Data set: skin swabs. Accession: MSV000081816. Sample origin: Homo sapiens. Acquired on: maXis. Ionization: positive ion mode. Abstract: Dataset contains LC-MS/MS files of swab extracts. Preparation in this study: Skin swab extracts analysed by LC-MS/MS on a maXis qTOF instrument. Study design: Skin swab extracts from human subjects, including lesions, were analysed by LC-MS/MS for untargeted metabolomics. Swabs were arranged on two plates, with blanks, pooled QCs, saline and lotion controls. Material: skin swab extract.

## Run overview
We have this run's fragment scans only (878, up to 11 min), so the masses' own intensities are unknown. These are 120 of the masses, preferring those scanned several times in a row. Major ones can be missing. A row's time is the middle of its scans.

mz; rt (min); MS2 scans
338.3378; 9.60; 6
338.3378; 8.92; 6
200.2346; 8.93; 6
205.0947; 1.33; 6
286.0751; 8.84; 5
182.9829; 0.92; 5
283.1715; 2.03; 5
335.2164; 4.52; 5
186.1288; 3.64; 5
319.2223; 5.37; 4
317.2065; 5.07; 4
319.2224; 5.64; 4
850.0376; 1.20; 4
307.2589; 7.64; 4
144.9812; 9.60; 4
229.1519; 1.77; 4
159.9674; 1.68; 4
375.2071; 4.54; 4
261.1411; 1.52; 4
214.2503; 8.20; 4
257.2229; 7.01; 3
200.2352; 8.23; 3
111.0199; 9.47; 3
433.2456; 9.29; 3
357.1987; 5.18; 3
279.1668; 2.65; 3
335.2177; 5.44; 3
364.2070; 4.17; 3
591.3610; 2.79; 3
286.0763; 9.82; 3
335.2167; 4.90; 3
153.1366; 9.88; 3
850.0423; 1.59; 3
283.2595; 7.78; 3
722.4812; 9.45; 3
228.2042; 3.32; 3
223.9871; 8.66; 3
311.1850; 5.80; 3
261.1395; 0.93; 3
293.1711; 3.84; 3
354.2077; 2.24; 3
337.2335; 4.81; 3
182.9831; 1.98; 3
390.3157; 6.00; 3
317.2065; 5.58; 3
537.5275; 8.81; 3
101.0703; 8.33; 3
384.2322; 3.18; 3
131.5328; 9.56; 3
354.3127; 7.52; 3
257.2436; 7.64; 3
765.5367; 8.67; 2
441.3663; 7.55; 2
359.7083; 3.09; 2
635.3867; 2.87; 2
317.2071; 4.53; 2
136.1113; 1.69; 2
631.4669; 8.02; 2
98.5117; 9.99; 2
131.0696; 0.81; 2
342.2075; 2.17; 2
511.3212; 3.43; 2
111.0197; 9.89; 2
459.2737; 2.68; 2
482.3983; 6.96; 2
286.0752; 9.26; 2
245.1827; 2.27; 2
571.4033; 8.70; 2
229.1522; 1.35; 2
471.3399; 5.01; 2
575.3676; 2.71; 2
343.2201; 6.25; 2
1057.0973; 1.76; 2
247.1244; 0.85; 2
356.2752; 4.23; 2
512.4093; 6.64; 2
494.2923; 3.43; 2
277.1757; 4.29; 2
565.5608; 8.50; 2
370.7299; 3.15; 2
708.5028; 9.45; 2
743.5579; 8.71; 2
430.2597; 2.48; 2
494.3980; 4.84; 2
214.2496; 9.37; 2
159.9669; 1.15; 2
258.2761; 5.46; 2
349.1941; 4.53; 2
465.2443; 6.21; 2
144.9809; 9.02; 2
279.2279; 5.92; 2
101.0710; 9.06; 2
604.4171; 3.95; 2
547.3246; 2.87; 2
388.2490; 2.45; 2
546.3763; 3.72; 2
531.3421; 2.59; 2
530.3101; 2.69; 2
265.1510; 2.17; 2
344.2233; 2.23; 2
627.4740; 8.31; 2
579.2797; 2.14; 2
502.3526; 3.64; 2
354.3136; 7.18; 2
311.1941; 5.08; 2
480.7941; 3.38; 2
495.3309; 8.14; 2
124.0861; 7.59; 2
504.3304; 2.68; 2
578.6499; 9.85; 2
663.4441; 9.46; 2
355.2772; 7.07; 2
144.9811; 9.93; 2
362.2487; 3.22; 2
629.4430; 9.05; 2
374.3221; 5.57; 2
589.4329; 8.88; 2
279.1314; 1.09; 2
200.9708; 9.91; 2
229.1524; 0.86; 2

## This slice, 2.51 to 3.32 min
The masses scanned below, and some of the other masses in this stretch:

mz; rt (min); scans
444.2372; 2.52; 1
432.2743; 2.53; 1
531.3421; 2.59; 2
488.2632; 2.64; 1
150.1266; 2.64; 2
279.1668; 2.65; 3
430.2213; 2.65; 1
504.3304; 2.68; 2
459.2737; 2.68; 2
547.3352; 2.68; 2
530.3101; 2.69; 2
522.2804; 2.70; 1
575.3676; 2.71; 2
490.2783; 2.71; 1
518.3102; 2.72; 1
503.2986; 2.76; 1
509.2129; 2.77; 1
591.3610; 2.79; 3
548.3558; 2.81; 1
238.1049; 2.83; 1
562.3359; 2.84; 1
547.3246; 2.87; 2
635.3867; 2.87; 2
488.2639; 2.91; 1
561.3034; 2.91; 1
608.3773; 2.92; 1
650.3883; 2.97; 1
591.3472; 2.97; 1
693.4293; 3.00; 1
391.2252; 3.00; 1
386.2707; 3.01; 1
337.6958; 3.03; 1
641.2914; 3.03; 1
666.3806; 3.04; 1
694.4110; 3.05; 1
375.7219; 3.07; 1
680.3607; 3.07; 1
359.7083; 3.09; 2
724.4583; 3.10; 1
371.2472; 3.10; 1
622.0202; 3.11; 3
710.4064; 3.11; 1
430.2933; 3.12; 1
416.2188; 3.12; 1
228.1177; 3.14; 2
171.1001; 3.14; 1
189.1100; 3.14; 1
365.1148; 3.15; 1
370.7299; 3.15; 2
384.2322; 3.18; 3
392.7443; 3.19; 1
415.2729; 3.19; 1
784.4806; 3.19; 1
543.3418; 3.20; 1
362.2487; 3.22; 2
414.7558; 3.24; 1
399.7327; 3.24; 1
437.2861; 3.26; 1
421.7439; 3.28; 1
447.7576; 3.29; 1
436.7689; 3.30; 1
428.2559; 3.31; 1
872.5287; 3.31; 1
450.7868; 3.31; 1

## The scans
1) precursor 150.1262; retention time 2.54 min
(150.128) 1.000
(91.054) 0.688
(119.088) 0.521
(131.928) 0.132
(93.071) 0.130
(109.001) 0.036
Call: Ion formula C10H16N+; adduct and structure open. Class: Benzene and substituted derivatives. A better scan would help confirm this.
Peak assignments:
- 91.054 C7H7+
- 93.071 C7H9+
- 150.128 C10H16N+ precursor

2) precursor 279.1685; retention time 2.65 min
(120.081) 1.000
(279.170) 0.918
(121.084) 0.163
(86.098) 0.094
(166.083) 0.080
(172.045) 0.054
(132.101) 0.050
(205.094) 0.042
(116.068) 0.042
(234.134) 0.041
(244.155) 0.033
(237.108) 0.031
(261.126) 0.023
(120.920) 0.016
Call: Tentatively H-Phe-Leu-OH, CC(C)CC(NC(=O)C(N)Cc1ccccc1)C(=O)O or a related isomer (C15H22N2O3, [M+H]+). Class: Carboxylic acids and derivatives.
Peak assignments:
- 86.098 C5H12N+
- 120.081 C8H10N+
- 132.101 C6H14NO2+
- 279.170 C15H23N2O3+ precursor

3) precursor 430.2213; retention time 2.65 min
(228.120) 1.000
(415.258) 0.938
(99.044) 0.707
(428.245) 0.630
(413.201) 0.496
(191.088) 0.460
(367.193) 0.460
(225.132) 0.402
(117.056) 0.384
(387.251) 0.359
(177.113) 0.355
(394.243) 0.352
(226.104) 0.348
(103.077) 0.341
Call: Neutral losses: HCl to 394.243. No confident formula. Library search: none.

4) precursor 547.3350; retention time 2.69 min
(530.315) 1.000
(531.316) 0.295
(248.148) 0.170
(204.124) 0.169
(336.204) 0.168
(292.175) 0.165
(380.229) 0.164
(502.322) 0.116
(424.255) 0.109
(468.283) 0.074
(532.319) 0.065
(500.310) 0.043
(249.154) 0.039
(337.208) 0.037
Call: Best ion formula, uncertain: C24H51O13+. A better scan would help confirm this.

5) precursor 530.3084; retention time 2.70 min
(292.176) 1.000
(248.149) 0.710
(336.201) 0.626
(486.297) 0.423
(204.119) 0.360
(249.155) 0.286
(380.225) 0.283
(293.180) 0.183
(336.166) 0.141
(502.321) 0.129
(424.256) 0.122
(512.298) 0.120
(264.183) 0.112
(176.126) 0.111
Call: Neutral losses: H2O to 512.298. No confident formula. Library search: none.

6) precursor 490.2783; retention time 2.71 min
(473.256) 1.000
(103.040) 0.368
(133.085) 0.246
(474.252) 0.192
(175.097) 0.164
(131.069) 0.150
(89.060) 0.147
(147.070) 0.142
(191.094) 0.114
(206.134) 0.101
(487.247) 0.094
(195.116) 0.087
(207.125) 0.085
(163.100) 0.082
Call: Low-mass fragments fit 89.060 C4H9O2+. No confident formula. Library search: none.

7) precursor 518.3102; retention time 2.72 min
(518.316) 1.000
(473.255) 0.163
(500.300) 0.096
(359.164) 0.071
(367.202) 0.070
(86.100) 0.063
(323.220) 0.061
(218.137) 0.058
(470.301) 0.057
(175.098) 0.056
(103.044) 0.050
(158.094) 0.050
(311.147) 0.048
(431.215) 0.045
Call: Neutral losses: H2O to 500.300, C2H7N to 473.255. No confident formula. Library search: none.

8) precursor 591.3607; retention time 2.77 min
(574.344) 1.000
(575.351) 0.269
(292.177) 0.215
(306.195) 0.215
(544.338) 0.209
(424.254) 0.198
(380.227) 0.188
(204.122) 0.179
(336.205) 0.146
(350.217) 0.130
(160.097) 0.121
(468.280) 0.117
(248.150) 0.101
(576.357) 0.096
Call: Best ion formula, uncertain: C26H55O14+. A better scan would help confirm this. Some main peaks are unassigned, so the spectrum may be mixed.

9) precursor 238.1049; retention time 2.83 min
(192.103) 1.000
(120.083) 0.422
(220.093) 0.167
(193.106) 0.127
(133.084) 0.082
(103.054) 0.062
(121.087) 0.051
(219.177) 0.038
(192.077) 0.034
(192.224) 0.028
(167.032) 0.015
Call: Ion C12H16NO4+, likely [M+H]+ of C12H15NO4; structure open. Class: Carboxylic acids and derivatives. A better scan would help confirm this.
Ranked candidates for C12H15NO4 [M+H]+:
- N-lactoyl-phenylalanine, CC(O)C(=O)NC(Cc1ccccc1)C(=O)O (17%)
- something else (83%)
Peak assignments:
- 103.054 C8H7+
- 192.103 C11H14NO2+

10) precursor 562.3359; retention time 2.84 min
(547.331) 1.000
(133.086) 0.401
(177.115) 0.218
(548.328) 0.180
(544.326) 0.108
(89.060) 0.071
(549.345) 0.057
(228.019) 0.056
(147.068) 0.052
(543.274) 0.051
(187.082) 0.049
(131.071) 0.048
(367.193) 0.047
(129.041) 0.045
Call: Neutral losses: H2O to 544.326. Low-mass fragments fit 89.060 C4H9O2+. No confident formula. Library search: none.

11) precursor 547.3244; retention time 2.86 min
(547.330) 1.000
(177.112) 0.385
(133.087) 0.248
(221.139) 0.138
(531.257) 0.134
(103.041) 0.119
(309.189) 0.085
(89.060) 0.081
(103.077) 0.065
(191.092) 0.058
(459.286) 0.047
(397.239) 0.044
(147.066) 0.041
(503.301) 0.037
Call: Low-mass fragments fit 103.077 C5H11O2+, 89.060 C4H9O2+. Commonly read as 89.060 (polyethylene glycol unit), though other structures fit. No confident formula. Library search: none.

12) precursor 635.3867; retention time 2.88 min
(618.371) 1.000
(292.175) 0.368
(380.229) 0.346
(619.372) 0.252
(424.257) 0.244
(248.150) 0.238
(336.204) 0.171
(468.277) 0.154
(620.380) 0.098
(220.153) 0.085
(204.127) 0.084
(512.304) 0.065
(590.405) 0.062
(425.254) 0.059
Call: Best ion formula, uncertain: C28H59O15+. A better scan would help confirm this. Some main peaks are unassigned, so the spectrum may be mixed.

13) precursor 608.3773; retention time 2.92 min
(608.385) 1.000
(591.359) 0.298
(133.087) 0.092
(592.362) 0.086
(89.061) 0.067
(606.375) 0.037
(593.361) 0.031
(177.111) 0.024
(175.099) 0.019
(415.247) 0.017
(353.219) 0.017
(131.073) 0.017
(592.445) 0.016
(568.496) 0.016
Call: Likely HO-PEG13-OH, OCCOCCOCCOCCOCCOCCOCCOCCOCCOCCOCCOCCOCCO (C26H54O14, [M+NH4]+). A better scan would help confirm this.
Ranked candidates for C26H54O14 [M+NH4]+:
- HO-PEG13-OH, OCCOCCOCCOCCOCCOCCOCCOCCOCCOCCOCCOCCOCCO (86%)
- something else (14%)
Peak assignments:
- 89.061 C4H9O2+ (piece *CCOCCO)
- 133.087 C6H13O3+ (piece *CCOCCOCCO)
- 177.111 C8H17O4+ (piece *CCOCCOCCOCCO)
- 591.359 C26H55O14+
- 608.385 C26H58NO14+ precursor

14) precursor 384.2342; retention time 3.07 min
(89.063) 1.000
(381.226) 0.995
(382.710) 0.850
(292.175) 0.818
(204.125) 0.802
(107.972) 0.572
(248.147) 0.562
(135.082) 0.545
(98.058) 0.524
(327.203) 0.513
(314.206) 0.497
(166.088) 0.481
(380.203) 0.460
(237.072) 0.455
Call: Best ion formula, uncertain: C18H35NNaO6+. Another ion of the same compound would help confirm this. Some main peaks are unassigned, so the spectrum may be mixed.

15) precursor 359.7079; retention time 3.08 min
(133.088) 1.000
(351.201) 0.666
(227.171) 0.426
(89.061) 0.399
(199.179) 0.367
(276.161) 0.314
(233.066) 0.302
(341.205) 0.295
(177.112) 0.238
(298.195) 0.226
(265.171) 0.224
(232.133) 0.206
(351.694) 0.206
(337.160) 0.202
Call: Low-mass fragments fit 89.061 C4H9O2+. Commonly read as 89.061 (polyethylene glycol unit), though other structures fit. No confident formula. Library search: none.

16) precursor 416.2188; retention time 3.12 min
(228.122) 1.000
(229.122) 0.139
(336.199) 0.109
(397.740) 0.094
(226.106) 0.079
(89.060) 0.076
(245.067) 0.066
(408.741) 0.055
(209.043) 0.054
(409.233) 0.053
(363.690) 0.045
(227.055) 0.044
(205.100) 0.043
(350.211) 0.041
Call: Low-mass fragments fit 89.060 C4H9O2+. Formula candidates: C22H30N3O5+ 0.10. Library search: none.

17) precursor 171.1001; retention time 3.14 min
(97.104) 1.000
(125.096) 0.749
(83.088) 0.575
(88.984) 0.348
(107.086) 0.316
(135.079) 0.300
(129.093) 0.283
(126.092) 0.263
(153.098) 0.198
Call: Neutral losses: 2 H2O to 135.079, CH2O2 to 125.096. Low-mass fragments fit 107.086 C8H11+. No confident formula. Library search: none.

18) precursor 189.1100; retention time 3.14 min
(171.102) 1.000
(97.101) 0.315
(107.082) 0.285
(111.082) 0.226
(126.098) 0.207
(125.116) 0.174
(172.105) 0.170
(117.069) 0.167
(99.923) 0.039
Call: Formula candidates: C9H17O4+ 0.55. Top candidate: [M+H]+ of C9H16O4. Under C9H17O4+: fragment formulas: 171.102 C9H15O3+, 117.069 C9H9+, 97.101 C7H13+. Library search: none.

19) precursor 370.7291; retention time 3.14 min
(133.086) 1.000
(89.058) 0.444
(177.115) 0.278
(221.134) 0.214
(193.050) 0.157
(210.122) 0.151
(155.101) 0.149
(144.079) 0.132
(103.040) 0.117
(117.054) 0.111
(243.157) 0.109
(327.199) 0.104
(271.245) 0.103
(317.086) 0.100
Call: Low-mass fragments fit 117.054 C5H9O3+, 89.058 C4H9O2+. Commonly read as 89.058 (polyethylene glycol unit), though other structures fit. No confident formula. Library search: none.

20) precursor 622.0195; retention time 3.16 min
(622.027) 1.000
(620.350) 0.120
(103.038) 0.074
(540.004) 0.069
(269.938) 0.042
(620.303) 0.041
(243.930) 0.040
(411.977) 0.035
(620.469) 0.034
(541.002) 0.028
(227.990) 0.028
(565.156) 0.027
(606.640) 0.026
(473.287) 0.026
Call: Low-mass fragments fit 103.038 C4H7O3+. No confident formula. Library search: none.

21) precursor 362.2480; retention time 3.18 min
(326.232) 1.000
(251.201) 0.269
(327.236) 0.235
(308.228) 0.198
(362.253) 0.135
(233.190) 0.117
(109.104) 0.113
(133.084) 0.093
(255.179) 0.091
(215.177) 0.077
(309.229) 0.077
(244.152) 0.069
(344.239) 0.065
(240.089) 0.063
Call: Best ion formula, uncertain: C18H36NO6+.
Peak assignments:
- 133.084 C6H13O3+
- 233.190 C16H25O+
- 244.152 C12H22NO4+
- 251.201 C16H27O2+
- 326.232 C18H32NO4+
- 344.239 C18H34NO5+
- 362.253 C18H36NO6+ precursor

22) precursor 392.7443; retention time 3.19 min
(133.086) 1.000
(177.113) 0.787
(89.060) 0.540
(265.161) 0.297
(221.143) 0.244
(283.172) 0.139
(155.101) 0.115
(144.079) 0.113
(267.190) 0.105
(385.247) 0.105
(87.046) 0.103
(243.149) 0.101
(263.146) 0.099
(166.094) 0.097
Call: Low-mass fragments fit 89.060 C4H9O2+, 87.046 C4H7O2+. Commonly read as 89.060 (polyethylene glycol unit), though other structures fit. No confident formula. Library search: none.

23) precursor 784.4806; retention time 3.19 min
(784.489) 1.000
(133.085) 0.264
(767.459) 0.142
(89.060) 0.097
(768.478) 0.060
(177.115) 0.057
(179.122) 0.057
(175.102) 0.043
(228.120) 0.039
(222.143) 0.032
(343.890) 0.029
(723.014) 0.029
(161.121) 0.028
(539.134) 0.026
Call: Best ion formula, uncertain: C34H74NO18+. A better scan would help confirm this.
Peak assignments:
- 89.060 C4H9O2+
- 133.085 C6H13O3+
- 228.120 C11H18NO4+
- 767.459 C34H71O18+
- 784.489 C34H74NO18+ precursor

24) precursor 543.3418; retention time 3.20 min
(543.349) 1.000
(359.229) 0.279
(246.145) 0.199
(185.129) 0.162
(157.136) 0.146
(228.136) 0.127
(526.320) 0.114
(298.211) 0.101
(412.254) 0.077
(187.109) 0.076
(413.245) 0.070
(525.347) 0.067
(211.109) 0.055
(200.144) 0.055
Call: Neutral losses: NH3 to 526.320. No confident formula. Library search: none.

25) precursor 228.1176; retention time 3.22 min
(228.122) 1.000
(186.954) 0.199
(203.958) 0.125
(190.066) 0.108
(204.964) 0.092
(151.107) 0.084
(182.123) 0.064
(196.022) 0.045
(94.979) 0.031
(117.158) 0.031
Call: Best ion formula, uncertain: C9H19NNaO4+. Another ion of the same compound would help confirm this.

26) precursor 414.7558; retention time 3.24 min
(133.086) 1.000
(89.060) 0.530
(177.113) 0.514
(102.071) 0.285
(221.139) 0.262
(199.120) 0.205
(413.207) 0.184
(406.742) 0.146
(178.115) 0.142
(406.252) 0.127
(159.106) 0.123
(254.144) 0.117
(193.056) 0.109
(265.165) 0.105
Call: Low-mass fragments fit 89.060 C4H9O2+. Commonly read as 89.060 (polyethylene glycol unit), though other structures fit. No confident formula. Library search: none.

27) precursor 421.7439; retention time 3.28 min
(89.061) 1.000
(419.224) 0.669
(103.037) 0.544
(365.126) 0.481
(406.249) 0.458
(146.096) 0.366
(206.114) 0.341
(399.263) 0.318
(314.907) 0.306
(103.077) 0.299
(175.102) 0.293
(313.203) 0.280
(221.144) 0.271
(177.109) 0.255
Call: Low-mass fragments fit 103.077 C5H11O2+, 103.037 C4H7O3+, 89.061 C4H9O2+. Commonly read as 89.061 (polyethylene glycol unit), though other structures fit. No confident formula. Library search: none.

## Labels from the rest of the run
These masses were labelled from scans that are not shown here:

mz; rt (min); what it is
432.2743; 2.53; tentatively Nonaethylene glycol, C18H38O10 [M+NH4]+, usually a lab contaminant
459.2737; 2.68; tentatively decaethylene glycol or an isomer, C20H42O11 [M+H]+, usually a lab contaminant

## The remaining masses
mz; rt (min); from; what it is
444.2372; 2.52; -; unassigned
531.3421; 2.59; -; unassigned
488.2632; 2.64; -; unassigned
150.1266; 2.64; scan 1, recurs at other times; probably C10H16N+ (perhaps background, or a peak's tail)
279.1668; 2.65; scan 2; tentatively H-Phe-Leu-OH or an isomer, C15H22N2O3 [M+H]+
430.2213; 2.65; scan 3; unassigned
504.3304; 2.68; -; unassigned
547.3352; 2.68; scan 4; tentatively C24H51O13+
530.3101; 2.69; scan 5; unassigned
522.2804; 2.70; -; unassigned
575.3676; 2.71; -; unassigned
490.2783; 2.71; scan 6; unassigned
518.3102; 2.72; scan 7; unassigned
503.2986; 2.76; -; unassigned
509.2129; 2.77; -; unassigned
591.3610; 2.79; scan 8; tentatively C26H55O14+ (the spectrum may be mixed)
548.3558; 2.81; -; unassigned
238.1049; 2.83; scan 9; probably C12H15NO4 [M+H]+
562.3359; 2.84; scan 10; unassigned
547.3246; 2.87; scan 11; unassigned
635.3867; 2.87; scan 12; tentatively C28H59O15+ (the spectrum may be mixed)
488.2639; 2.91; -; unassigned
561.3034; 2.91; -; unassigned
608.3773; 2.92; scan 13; likely HO-PEG13-OH, C26H54O14 [M+NH4]+, usually a lab contaminant
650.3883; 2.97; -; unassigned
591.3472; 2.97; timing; probably [M+H]+ of the molecule that gives 608.3773 (likely HO-PEG13-OH), usually a lab contaminant
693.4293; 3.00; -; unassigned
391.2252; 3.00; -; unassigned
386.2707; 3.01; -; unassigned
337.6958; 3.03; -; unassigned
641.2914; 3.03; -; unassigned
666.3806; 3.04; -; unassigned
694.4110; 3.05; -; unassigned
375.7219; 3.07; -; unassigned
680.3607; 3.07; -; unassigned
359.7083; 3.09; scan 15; unassigned
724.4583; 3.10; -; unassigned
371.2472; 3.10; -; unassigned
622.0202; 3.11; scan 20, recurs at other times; unassigned (perhaps background, or a peak's tail)
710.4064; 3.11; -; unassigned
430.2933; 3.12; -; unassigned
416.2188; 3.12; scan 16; unassigned
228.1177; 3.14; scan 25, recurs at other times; tentatively C9H19NNaO4+ (perhaps background, or a peak's tail)
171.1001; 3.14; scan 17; unassigned
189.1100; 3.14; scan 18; unassigned
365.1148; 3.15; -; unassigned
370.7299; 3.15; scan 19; unassigned
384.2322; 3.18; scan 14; tentatively C18H35NNaO6+ (the spectrum may be mixed)
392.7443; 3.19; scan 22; unassigned
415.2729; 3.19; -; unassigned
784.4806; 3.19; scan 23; tentatively C34H74NO18+
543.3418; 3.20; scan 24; unassigned
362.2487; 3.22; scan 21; tentatively C18H36NO6+
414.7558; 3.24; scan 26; unassigned
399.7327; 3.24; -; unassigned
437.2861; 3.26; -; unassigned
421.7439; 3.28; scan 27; unassigned
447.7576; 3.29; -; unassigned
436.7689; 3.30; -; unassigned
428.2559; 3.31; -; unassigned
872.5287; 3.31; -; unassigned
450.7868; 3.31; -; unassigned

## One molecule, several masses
- At 2.92 min, 2 masses probably come from one molecule, likely HO-PEG13-OH (C26H54O14), usually a lab contaminant: 608.3773 [M+NH4]+ and 591.3472 [M+H]+.